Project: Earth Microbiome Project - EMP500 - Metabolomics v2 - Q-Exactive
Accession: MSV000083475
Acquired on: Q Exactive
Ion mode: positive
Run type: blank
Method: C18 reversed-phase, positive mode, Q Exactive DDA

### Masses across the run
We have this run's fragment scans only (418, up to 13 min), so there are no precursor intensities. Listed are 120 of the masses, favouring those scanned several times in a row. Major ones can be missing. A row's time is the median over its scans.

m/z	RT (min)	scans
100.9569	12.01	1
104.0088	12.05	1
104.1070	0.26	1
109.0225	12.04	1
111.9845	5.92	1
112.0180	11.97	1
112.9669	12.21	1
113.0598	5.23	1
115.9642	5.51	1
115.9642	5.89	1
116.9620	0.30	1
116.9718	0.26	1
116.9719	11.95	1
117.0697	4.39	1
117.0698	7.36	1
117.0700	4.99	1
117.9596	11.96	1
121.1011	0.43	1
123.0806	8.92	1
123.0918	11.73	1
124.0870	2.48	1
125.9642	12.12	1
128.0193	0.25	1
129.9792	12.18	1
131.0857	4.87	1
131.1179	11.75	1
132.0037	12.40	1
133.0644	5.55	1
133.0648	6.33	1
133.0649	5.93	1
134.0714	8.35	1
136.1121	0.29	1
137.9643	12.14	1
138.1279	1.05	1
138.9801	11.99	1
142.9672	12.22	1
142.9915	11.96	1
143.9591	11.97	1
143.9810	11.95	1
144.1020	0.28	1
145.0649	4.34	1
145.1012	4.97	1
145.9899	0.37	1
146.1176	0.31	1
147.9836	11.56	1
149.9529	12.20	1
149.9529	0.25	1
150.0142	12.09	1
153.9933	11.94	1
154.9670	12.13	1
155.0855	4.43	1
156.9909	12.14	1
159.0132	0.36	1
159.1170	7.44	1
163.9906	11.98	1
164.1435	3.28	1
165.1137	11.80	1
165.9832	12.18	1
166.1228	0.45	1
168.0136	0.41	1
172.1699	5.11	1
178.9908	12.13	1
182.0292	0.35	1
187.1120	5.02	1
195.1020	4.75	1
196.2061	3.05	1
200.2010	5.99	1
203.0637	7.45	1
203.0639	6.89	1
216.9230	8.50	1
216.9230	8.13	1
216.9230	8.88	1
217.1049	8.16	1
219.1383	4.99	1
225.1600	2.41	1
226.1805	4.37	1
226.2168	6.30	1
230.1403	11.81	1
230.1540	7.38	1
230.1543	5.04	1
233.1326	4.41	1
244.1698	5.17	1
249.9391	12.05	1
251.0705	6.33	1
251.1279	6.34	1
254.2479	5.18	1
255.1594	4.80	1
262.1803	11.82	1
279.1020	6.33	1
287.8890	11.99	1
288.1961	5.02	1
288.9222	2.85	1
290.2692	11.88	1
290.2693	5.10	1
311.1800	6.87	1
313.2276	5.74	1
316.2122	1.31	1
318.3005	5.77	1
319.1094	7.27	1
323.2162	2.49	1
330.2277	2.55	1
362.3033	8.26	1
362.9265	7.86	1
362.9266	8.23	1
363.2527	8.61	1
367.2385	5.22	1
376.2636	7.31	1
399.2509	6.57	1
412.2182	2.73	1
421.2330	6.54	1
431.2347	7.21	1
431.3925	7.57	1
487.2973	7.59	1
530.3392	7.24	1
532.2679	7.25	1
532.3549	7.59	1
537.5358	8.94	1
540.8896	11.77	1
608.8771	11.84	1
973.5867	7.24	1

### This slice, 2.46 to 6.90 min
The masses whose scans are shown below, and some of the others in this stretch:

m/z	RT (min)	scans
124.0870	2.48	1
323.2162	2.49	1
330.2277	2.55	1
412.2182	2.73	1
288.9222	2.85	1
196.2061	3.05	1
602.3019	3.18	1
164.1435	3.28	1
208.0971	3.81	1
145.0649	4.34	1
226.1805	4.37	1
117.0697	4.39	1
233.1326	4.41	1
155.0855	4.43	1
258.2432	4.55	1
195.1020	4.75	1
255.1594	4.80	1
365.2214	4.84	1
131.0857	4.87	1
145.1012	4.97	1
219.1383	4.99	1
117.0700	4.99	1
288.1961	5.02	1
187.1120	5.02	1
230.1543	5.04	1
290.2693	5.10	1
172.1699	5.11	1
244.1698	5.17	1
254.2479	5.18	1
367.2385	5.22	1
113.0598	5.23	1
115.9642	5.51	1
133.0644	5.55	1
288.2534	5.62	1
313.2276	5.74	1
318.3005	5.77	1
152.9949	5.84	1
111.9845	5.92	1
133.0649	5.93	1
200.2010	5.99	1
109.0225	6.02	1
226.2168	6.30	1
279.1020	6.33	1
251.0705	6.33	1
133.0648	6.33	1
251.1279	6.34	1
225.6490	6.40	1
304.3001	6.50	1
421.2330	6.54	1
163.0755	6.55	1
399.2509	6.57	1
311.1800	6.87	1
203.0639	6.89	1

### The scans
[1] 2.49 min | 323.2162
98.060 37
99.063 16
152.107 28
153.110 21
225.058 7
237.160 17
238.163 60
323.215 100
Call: Best ion formula, uncertain: C17H28N3O3+. What was isolated is the M+1 isotope of that ion.

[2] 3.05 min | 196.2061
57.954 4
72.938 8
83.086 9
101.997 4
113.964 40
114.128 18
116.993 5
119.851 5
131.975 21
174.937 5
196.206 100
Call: The ion is C13H26N+.

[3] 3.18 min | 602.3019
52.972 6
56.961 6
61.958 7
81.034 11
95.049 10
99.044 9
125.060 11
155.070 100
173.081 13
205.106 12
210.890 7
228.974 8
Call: Likely formula C25H44O15 ([M+NH4]+, ion C25H48NO15+). (p = 0.85).
Peaks: m/z 205.106 C9H17O5+; m/z 173.081 C8H13O4+; m/z 155.070 C8H11O3+; m/z 125.060 C7H9O2+; m/z 99.044 C5H7O2+; m/z 95.049 C6H7O+; m/z 81.034 C5H5O+

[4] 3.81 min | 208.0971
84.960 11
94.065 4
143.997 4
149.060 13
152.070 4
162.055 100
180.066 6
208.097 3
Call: Likely formula C11H13NO3 ([M+H]+, ion C11H14NO3+). (p = 0.73).
Ranked candidates for C11H13NO3 [M+H]+: ethyl 3-acetamidobenzoate, CCOC(=O)c1cccc(NC(C)=O)c1: 18%; something else: 82%
Peaks: m/z 208.097 precursor; m/z 180.066 C9H10NO3+ loss of C2H4; m/z 162.055 C9H8NO2+ loss of C2H6O; m/z 149.060 C9H9O2+ loss of C2H5NO; m/z 94.065 C6H8N+

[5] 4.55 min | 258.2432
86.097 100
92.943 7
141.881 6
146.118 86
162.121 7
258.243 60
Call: Likely formula C15H31NO2 ([M+H]+, ion C15H32NO2+). (p = 0.72).
Peaks: m/z 258.243 precursor; m/z 146.118 C7H16NO2+; m/z 86.097 C5H12N+

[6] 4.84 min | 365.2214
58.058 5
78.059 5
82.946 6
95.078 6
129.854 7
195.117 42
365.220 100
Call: Best ion formula, uncertain: C23H29N2O2+. This scan alone may not settle the call. (p = 0.84).
Peaks: m/z 365.220 precursor; m/z 195.117 C15H15+

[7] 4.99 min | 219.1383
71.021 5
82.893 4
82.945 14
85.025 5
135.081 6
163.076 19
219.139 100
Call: Best ion formula, uncertain: C14H19O2+.

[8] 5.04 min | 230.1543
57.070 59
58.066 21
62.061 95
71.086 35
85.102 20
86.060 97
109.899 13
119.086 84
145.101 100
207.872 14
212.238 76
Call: Best ion formula, uncertain: C15H20NO+. (p = 0.83).
Peaks: m/z 145.101 C11H13+ loss of C4H7NO; m/z 119.086 C9H11+; m/z 86.060 C4H8NO+; m/z 85.102 C6H13+; m/z 71.086 C5H11+; m/z 62.061 C2H8NO+; m/z 58.066 C3H8N+; m/z 57.070 C4H9+

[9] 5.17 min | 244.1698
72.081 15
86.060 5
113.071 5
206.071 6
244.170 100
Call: Likely formula C16H21NO ([M+H]+, ion C16H22NO+). (p = 0.88).
Peaks: m/z 244.170 precursor; m/z 86.060 C4H8NO+; m/z 72.081 C4H10N+

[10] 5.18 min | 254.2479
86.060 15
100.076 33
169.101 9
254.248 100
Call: Likely formula C16H31NO ([M+H]+, ion C16H32NO+). (p = 0.72).
Peaks: m/z 254.248 precursor; m/z 100.076 C5H10NO+; m/z 86.060 C4H8NO+

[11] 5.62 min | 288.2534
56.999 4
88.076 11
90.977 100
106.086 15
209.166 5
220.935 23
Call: The ion is C16H34NO3+. This scan alone may not settle the call. Much of the strong signal is not assigned to this ion.

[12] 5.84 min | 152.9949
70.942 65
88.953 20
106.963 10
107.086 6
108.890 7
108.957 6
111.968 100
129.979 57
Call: Likely inorganic or metal-containing ion. (p = 0.80)

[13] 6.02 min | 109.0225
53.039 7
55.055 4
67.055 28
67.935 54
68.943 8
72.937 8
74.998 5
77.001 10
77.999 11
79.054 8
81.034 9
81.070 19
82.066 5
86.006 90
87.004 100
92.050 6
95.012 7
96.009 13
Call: No annotation.

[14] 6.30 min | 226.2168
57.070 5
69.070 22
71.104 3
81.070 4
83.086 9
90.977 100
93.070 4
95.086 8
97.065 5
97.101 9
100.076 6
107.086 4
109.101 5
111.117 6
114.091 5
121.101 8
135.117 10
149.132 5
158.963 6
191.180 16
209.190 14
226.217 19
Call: The ion is C14H28NO+. Much of the strong signal is not assigned to this ion.

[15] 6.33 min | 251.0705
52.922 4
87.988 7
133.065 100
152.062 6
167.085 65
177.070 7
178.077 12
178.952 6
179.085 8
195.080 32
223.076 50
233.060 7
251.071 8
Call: The ion is C16H11O3+. (p = 1.00).
Peaks: m/z 251.071 precursor; m/z 233.060 C16H9O2+ loss of H2O; m/z 223.076 C15H11O2+ loss of CO; m/z 195.080 C14H11O+ loss of C2O2; m/z 179.085 C14H11+ loss of C2O3; m/z 178.077 C14H10+•; m/z 177.070 C14H9+ loss of C2H2O3; m/z 167.085 C13H11+ loss of C3O3

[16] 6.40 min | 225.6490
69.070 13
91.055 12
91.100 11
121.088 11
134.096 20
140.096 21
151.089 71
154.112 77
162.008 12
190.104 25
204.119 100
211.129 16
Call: Not annotated.

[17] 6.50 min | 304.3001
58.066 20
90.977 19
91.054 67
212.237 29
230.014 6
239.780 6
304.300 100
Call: Benzododecinium, CCCCCCCCCCCC[N+](C)(C)Cc1ccccc1 or a close isomer (C21H38N, [M]+). (p = 0.95). Likely class: Benzene and substituted derivatives.
Peaks: m/z 304.300 precursor; m/z 212.237 C14H30N+ loss of C7H8; m/z 91.054 C7H7+; m/z 58.066 C3H8N+

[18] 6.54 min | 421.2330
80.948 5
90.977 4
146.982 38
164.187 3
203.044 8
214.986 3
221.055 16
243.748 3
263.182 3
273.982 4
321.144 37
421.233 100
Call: Likely formula C18H39O7P ([M+Na]+, ion C18H39NaO7P+). (p = 0.98). Likely class: Organic phosphoric acids and derivatives.
Ranked candidates for C18H39O7P [M+Na]+: Tri(butoxyethyl)phosphate, CCCCOCCOP(=O)(OCCOCCCC)OCCOCCCC: 17%; something else: 83%
Peaks: m/z 421.233 precursor; m/z 321.144 C12H27NaO6P+; m/z 221.055 C6H15NaO5P+; m/z 203.044 C6H13NaO4P+; m/z 146.982 C2H5NaO4P+

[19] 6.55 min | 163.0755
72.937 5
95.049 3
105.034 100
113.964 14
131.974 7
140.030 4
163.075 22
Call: The ion is C10H11O2+. (p = 0.92).
Peaks: m/z 163.075 precursor; m/z 105.034 C7H5O+ loss of C3H6O

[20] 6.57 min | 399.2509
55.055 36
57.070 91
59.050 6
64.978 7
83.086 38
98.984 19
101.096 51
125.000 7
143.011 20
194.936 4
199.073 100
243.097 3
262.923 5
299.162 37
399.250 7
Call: Comes out with scan 18, and the two masses fit one molecule, C18H39O7P, as [M+Na]+ there and [M+H]+ here. Tri(butoxyethyl)phosphate, CCCCOCCOP(=O)(OCCOCCCC)OCCOCCCC; C18H39O7P, [M+H]+. No standard was run. (p = 0.97). Likely class: Organic phosphoric acids and derivatives.
Ranked candidates for C18H39O7P [M+H]+: Tri(butoxyethyl)phosphate, CCCCOCCOP(=O)(OCCOCCCC)OCCOCCCC: 97%; something else: 3%
Peaks: m/z 399.250 precursor; m/z 299.162 C12H28O6P+; m/z 199.073 C6H16O5P+; m/z 143.011 C2H8O5P+; m/z 125.000 C2H6O4P+; m/z 101.096 C6H13O+; m/z 98.984 H4O4P+; m/z 83.086 C6H11+; m/z 59.050 C3H7O+; m/z 57.070 C4H9+; m/z 55.055 C4H7+

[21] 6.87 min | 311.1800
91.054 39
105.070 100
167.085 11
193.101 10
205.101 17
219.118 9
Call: Ranked ion formulas (unconfirmed): C24H23+, score 0.59. If C24H23+: peaks explained: 205.101 C16H13+, 193.101 C15H13+, 167.085 C13H11+, 105.070 C8H9+, 91.054 C7H7+.

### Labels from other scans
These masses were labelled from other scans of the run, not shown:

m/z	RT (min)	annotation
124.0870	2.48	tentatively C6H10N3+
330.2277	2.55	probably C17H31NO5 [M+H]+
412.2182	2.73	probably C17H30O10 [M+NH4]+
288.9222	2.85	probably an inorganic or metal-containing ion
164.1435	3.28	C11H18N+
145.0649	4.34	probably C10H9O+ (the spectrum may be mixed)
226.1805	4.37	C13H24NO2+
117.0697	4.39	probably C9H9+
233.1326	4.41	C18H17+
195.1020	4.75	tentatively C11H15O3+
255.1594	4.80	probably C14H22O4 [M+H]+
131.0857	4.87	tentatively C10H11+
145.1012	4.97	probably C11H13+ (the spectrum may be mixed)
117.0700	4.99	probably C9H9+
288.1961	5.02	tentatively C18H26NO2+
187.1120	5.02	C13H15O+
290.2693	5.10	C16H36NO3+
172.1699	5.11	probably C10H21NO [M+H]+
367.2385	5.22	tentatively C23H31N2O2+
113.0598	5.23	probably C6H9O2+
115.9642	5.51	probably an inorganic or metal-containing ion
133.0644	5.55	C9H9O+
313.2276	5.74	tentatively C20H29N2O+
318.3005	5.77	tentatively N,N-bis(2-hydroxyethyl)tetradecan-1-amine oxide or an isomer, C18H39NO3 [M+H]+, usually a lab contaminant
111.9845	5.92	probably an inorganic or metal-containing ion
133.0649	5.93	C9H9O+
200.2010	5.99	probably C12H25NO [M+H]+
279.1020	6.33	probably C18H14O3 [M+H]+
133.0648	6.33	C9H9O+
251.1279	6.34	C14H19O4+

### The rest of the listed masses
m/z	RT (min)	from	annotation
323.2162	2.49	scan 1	perhaps an isotope peak of C17H28N3O3+
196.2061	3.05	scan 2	probably C13H26N+
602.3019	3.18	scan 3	probably C25H44O15 [M+NH4]+
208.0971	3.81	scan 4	probably C11H13NO3 [M+H]+
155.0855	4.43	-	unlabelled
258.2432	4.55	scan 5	probably C15H31NO2 [M+H]+
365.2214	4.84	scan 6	tentatively C23H29N2O2+
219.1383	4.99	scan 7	tentatively C14H19O2+
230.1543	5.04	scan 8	tentatively C15H20NO+
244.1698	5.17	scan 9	probably C16H21NO [M+H]+
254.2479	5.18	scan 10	probably C16H31NO [M+H]+
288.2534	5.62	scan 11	probably C16H34NO3+ (the spectrum may be mixed)
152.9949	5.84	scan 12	probably an inorganic or metal-containing ion
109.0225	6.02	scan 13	unlabelled
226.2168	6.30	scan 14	probably C14H28NO+ (the spectrum may be mixed)
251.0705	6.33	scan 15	C16H11O3+
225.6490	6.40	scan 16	unlabelled
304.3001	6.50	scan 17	Benzododecinium or an isomer, C21H38N [M]+, usually a lab contaminant
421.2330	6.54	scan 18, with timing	probably [M+Na]+ of the molecule that gives 399.2509 (Tri(butoxyethyl)phosphate), usually a lab contaminant
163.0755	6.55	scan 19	C10H11O2+
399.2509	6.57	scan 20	Tri(butoxyethyl)phosphate, C18H39O7P [M+H]+, usually a lab contaminant
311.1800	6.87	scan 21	unlabelled
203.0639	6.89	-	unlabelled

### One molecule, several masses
- At 6.57 min, 2 masses probably come from one molecule, Tri(butoxyethyl)phosphate (C18H39O7P), usually a lab contaminant: 399.2509 [M+H]+ and 421.2330 [M+Na]+.